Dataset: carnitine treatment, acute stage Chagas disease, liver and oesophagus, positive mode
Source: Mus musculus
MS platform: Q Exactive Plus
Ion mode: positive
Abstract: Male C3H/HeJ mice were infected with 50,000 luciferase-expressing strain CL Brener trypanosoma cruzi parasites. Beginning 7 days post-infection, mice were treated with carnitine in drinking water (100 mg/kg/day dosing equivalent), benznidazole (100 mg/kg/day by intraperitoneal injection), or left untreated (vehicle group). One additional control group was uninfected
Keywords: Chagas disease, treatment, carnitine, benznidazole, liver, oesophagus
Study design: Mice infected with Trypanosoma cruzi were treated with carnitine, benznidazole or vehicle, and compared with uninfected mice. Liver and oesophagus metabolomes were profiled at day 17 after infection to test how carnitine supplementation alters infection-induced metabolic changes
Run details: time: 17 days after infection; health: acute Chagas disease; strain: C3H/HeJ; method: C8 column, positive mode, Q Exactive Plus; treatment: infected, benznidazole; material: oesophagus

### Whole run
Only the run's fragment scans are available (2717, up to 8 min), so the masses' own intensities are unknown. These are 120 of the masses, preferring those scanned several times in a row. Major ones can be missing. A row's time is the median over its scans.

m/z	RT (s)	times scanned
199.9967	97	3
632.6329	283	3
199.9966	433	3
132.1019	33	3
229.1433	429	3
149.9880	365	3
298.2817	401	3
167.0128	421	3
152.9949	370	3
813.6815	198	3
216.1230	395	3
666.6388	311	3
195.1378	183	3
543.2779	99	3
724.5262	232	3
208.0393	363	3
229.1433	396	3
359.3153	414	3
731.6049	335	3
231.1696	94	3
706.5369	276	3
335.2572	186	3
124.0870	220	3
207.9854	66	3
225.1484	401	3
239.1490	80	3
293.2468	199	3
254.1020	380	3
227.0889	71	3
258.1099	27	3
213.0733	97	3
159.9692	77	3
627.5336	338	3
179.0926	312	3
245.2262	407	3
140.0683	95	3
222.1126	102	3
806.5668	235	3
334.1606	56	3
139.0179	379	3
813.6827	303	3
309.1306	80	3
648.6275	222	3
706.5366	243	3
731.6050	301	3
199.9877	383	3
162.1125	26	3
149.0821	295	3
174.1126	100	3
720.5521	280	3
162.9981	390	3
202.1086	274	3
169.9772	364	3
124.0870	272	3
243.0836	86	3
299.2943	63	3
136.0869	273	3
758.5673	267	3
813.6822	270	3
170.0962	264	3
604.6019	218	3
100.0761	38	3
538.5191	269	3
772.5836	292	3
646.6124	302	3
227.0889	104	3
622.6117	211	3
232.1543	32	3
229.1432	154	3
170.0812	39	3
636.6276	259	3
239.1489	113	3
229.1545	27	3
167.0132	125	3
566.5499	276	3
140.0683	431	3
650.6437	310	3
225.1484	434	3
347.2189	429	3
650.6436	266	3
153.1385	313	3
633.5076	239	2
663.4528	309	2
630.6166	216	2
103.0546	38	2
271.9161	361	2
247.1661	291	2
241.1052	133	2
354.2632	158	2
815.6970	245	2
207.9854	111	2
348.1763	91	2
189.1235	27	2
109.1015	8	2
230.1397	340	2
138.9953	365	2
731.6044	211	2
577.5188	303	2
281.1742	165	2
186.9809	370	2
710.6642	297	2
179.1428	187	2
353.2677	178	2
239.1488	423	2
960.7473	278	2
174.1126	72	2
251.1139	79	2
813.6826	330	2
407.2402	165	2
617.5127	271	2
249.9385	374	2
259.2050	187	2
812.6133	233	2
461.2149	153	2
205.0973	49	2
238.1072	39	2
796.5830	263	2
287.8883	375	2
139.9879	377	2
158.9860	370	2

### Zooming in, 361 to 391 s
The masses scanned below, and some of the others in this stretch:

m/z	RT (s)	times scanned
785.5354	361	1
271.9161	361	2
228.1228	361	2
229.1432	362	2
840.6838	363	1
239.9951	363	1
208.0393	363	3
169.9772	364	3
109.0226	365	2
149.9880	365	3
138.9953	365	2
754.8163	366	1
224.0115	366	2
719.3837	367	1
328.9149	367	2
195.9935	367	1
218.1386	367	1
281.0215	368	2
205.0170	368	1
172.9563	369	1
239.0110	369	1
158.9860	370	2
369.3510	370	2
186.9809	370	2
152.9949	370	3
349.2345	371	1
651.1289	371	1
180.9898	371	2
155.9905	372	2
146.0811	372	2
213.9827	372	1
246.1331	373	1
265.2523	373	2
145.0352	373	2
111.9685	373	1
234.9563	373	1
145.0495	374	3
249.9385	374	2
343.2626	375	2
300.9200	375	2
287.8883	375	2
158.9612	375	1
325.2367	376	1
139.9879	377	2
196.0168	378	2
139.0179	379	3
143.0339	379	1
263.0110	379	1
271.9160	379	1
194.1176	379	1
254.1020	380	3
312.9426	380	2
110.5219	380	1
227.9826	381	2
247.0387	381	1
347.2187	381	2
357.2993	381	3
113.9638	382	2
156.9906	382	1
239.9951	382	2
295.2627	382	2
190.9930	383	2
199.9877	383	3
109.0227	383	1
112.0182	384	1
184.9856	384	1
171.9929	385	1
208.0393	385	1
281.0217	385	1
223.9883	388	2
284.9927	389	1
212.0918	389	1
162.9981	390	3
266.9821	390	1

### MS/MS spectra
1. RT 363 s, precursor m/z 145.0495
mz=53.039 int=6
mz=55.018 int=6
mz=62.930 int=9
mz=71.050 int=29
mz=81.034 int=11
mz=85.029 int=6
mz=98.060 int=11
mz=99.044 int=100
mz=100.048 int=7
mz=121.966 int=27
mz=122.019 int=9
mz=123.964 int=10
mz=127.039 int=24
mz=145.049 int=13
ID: Assigned ions: 127.039 C6H7O3+, 99.044 C5H7O2+, 81.034 C5H5O+, 71.050 C4H7O+. The ion is C6H9O4+.

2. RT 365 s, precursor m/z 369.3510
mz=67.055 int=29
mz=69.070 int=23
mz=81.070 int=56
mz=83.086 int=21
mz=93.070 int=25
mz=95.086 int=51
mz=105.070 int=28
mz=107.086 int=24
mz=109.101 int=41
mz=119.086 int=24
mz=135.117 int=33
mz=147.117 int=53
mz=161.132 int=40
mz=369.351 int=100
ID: Fragments: 161.132 C12H17+, 147.117 C11H15+, 135.117 C10H15+, 109.101 C8H13+, 95.086 C7H11+, 81.070 C6H9+. The ion is C27H45+. Likely class: Steroids and steroid derivatives.

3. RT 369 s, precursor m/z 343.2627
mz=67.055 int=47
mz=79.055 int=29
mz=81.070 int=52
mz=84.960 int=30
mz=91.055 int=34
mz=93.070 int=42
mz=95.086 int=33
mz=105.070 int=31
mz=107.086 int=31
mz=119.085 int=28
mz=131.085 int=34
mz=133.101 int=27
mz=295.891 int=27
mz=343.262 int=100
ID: Peaks explained: 81.070 C6H9+, 67.055 C5H7+. The ion is C23H35O2+. Likely class: Fatty Acyls.

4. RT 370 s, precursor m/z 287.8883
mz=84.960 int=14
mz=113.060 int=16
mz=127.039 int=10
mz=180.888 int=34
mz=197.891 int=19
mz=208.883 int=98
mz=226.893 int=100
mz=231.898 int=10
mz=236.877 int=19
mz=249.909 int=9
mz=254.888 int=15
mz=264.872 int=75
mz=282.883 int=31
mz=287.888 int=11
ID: Reads as inorganic or metal-containing ion.

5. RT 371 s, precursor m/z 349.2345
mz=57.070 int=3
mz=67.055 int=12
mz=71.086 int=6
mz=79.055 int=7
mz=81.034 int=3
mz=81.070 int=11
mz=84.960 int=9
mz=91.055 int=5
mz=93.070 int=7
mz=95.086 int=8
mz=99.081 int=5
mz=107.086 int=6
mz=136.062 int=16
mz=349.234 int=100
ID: Fragments: 95.086 C7H11+, 93.070 C7H9+, 81.070 C6H9+, 79.055 C6H7+, 71.086 C5H11+, 67.055 C5H7+. Likely formula C19H34O4 ([M+Na]+, ion C19H34NaO4+).

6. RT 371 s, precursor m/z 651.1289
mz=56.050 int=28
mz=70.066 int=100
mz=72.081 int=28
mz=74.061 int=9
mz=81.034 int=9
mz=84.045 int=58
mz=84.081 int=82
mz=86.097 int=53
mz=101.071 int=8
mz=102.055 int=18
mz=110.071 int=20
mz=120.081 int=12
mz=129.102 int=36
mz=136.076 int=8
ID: Low-mass fragments fit 129.102 C6H13N2O+, 86.097 C5H12N+, 84.081 C5H10N+, 84.045 C4H6NO+, 70.066 C4H8N+. Possible markers: 86.097 (leucine or isoleucine immonium), 84.081 (lysine or pipecolate immonium), 84.045 (glutamate or glutamine fragment).

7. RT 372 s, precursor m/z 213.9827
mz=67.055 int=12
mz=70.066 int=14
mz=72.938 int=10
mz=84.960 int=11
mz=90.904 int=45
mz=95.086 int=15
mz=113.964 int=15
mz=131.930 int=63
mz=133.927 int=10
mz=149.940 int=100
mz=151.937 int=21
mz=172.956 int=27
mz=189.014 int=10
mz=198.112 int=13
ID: Reads as inorganic or metal-containing ion. This scan alone may not settle the call.

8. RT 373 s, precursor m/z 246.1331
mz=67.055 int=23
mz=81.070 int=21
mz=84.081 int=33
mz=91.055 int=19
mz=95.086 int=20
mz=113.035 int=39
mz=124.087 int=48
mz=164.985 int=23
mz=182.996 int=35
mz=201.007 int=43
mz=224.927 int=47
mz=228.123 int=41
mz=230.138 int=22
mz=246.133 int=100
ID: The ion is C11H20NO5+. This scan alone may not settle the call.

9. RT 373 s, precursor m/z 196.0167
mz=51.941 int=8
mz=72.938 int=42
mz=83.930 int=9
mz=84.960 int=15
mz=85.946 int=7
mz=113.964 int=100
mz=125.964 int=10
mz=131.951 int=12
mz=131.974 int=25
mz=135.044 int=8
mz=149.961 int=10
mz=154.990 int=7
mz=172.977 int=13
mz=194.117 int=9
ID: Reads as inorganic or metal-containing ion.

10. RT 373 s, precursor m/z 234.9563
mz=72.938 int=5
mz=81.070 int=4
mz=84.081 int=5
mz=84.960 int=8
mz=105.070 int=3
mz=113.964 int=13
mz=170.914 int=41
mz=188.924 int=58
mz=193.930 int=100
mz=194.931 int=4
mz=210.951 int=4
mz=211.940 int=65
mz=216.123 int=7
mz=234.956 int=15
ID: Reads as inorganic or metal-containing ion.

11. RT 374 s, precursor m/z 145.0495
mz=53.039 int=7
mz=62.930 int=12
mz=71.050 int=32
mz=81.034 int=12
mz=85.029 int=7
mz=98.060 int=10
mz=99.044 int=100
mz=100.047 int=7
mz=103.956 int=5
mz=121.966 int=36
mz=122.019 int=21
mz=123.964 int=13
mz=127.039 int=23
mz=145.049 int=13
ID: Assigned product ions: 99.044 C5H7O2+, 71.050 C4H7O+. The ion is C6H9O4+.

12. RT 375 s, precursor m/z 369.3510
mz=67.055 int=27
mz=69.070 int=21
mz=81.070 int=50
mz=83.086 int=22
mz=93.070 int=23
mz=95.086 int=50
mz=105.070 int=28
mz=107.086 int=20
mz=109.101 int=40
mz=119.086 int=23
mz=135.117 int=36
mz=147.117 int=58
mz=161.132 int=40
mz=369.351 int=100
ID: Assigned ions: 147.117 C11H15+, 81.070 C6H9+. The ion is C27H45+.

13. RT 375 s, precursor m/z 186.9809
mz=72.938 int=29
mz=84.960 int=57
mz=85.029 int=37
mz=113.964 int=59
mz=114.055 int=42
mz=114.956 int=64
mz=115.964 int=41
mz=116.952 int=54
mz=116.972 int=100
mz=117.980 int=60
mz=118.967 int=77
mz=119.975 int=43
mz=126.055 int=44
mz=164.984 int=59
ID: Reads as inorganic or metal-containing ion.

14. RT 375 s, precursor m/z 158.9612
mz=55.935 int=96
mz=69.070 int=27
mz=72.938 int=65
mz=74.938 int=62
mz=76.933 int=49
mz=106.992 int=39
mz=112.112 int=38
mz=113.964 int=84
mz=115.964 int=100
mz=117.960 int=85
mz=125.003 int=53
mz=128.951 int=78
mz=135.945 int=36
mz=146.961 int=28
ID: Reads as inorganic or metal-containing ion.

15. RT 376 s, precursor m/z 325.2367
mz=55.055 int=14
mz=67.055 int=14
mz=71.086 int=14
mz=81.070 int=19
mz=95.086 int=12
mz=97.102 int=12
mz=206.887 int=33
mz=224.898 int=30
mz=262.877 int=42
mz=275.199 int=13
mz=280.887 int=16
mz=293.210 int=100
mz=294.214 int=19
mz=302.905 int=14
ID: Fragment formulas: 293.210 C18H29O3+, 81.070 C6H9+, 67.055 C5H7+. Likely formula C19H32O4 ([M+H]+, ion C19H33O4+).

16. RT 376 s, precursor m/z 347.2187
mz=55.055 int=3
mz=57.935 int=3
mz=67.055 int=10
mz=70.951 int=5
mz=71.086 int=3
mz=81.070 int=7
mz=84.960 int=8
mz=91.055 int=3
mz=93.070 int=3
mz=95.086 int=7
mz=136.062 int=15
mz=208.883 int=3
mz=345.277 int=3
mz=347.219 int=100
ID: Fragments: 95.086 C7H11+, 93.070 C7H9+, 91.055 C7H7+, 81.070 C6H9+, 67.055 C5H7+, 55.055 C4H7+. Tentative composition C19H32NaO4+.

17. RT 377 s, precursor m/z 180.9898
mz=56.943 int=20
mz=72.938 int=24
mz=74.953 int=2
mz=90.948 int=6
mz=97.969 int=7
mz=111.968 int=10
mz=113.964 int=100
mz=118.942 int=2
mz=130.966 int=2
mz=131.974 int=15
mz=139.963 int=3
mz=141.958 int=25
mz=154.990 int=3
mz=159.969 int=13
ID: Reads as inorganic or metal-containing ion.

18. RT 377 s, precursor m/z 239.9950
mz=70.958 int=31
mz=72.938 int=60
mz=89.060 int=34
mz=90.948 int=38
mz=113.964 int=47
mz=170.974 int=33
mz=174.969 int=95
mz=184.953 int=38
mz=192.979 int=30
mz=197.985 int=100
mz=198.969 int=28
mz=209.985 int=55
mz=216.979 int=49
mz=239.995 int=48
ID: Reads as inorganic or metal-containing ion.

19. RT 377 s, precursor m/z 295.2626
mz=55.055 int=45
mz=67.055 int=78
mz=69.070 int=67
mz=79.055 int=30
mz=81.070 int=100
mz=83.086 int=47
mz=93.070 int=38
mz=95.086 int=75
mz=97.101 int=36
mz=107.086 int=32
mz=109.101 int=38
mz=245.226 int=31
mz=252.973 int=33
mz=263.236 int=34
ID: Assigned product ions: 81.070 C6H9+, 67.055 C5H7+. A weak lead: FA 18:1;O methyl ester, C19H36O3, [M+H-H2O]+.

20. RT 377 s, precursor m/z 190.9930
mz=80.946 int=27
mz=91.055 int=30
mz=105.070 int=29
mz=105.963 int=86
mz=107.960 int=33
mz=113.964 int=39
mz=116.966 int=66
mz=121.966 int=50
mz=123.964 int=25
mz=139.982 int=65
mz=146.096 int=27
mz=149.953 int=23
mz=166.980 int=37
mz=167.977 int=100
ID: Reads as inorganic or metal-containing ion. This scan alone may not settle the call.

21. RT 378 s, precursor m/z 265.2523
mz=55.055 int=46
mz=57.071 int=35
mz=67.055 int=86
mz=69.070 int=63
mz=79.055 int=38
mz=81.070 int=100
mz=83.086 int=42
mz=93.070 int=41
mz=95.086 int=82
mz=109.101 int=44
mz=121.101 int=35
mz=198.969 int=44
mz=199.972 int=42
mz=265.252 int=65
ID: Peaks explained: 95.086 C7H11+, 81.070 C6H9+, 69.070 C5H9+, 67.055 C5H7+. The ion is C18H33O+. Likely class: Fatty Acyls.

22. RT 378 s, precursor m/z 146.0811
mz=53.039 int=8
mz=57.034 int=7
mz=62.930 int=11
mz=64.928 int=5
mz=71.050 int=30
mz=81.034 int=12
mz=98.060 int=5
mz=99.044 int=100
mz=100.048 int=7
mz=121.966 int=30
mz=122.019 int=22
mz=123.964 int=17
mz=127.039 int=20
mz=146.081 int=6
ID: Assigned product ions: 99.044 C5H7O2+, 81.034 C5H5O+, 71.050 C4H7O+, 53.039 C4H5+. Tentative composition C6H12NO3+.

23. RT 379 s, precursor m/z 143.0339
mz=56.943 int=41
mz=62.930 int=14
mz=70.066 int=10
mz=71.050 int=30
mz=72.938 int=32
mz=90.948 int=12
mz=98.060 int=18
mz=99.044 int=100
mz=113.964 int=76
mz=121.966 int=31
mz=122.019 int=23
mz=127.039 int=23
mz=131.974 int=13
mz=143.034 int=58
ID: Peaks explained: 99.044 C5H7O2+, 71.050 C4H7O+. The ion is C6H7O4+. Much of the strong signal is not assigned to this ion.

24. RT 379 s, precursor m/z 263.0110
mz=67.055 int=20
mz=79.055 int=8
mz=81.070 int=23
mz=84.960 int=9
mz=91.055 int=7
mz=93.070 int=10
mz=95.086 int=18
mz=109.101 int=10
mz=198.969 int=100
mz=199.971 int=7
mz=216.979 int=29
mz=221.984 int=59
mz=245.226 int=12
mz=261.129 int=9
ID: Probably not a sample metabolite as such: iron adduct ion, FeC10H11N2O3+.

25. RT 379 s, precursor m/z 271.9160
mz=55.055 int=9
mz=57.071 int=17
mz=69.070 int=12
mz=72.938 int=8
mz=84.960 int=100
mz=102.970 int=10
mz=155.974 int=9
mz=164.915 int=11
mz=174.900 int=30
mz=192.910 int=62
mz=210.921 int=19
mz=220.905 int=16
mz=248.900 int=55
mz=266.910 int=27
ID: Reads as inorganic or metal-containing ion.

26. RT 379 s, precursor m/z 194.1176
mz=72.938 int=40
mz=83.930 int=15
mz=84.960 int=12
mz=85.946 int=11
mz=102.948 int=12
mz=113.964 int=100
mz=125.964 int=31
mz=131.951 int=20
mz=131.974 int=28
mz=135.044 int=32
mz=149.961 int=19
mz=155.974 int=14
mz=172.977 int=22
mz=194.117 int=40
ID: Tentative composition C11H16NO2+. Much of the strong signal is not assigned to this ion.

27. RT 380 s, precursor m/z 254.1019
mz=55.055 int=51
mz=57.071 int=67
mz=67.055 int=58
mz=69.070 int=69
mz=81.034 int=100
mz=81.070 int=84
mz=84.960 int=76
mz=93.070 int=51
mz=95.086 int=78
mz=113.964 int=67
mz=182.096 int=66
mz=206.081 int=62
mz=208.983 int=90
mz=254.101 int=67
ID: Low-mass fragments fit 95.086 C7H11+, 81.070 C6H9+, 81.034 C5H5O+, 69.070 C5H9+, 57.071 C4H9+.

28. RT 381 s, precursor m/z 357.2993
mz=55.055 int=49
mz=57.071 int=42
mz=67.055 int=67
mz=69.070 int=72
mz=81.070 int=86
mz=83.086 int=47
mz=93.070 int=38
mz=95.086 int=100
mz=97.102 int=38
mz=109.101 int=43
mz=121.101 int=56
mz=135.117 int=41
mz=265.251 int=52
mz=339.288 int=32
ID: [M+H]+ of MG 18:1, C21H40O4.

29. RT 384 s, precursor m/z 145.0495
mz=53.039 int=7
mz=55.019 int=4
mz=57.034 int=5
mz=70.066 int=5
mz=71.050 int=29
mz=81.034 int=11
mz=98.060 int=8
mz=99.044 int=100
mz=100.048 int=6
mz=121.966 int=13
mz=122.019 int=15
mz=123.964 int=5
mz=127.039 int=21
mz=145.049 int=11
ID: Assigned ions: 127.039 C6H7O3+, 99.044 C5H7O2+, 71.050 C4H7O+. The ion is C6H9O4+.

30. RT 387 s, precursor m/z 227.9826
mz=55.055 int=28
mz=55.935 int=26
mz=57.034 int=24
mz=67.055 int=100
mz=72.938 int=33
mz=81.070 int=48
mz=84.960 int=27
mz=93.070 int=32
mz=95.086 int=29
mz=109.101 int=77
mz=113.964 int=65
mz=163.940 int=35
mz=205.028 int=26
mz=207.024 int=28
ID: Probably not a sample metabolite as such: iron adduct ion, FeC6H8N2O4+. This scan alone may not settle the call.

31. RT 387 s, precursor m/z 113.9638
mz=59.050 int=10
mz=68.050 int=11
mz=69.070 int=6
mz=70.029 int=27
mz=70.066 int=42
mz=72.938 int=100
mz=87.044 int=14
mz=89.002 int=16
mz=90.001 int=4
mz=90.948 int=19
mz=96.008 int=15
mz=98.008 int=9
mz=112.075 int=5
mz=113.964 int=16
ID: Probably not a sample metabolite as such: iron adduct ion, FeC2H4NO+. This scan alone may not settle the call.

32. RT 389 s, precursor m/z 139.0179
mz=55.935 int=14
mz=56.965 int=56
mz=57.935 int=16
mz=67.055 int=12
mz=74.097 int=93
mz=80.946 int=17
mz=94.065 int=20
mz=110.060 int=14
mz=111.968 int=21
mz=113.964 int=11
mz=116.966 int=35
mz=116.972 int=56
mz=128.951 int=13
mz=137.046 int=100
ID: Reads as inorganic or metal-containing ion.

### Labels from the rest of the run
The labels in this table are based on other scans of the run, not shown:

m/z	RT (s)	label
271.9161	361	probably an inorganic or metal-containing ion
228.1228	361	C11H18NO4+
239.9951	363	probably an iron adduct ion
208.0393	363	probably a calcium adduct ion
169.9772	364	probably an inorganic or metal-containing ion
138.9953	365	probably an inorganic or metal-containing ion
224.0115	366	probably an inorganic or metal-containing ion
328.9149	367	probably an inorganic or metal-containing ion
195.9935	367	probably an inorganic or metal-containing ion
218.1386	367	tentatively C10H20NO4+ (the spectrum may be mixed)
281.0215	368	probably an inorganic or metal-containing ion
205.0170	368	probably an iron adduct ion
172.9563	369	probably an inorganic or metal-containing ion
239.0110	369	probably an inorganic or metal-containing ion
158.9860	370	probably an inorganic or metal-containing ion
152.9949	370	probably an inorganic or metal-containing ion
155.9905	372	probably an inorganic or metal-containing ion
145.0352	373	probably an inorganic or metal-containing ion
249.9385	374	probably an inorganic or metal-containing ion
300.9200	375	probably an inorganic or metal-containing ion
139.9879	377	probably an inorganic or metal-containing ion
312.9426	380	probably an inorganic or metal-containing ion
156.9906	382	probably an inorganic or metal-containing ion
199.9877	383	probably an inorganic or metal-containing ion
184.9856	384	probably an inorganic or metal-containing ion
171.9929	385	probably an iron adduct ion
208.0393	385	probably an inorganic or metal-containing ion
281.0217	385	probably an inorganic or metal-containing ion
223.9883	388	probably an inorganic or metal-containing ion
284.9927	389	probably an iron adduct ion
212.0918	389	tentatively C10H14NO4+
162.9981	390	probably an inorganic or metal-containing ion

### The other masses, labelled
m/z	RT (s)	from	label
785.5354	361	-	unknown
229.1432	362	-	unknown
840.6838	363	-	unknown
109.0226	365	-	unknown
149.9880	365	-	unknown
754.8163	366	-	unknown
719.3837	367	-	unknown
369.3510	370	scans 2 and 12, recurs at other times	C27H45+ (perhaps background, or a peak's tail)
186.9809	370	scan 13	probably an inorganic or metal-containing ion
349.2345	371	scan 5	probably C19H34O4 [M+Na]+
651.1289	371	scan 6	unknown
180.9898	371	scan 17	probably an inorganic or metal-containing ion
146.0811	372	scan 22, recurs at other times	tentatively C6H12NO3+ (perhaps background, or a peak's tail)
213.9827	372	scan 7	probably an inorganic or metal-containing ion
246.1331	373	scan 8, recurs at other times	probably C11H20NO5+ (perhaps background, or a peak's tail)
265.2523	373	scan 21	C18H33O+
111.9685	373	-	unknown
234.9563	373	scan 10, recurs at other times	probably an inorganic or metal-containing ion (perhaps background, or a peak's tail)
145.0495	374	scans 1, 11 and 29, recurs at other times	C6H9O4+ (perhaps background, or a peak's tail)
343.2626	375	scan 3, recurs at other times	C23H35O2+ (perhaps background, or a peak's tail)
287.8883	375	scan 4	probably an inorganic or metal-containing ion
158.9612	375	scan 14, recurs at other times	probably an inorganic or metal-containing ion (perhaps background, or a peak's tail)
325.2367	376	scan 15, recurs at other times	probably C19H32O4 [M+H]+ (perhaps background, or a peak's tail)
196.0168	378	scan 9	probably an inorganic or metal-containing ion
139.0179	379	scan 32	probably an inorganic or metal-containing ion
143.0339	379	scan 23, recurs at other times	probably C6H7O4+ (the spectrum may be mixed) (perhaps background, or a peak's tail)
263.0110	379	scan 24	probably an iron adduct ion
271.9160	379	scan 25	probably an inorganic or metal-containing ion
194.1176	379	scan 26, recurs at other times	tentatively C11H16NO2+ (the spectrum may be mixed) (perhaps background, or a peak's tail)
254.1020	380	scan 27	unknown
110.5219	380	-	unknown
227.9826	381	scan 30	probably an iron adduct ion
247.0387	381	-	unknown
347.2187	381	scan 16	tentatively C19H32NaO4+
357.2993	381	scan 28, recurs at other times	MG 18:1, C21H40O4 [M+H]+ (perhaps background, or a peak's tail)
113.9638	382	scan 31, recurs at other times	probably an iron adduct ion (perhaps background, or a peak's tail)
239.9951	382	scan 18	probably an inorganic or metal-containing ion
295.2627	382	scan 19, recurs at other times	tentatively FA 18:1;O methyl ester, C19H36O3 [M+H-H2O]+ (perhaps background, or a peak's tail)
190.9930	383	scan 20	probably an inorganic or metal-containing ion
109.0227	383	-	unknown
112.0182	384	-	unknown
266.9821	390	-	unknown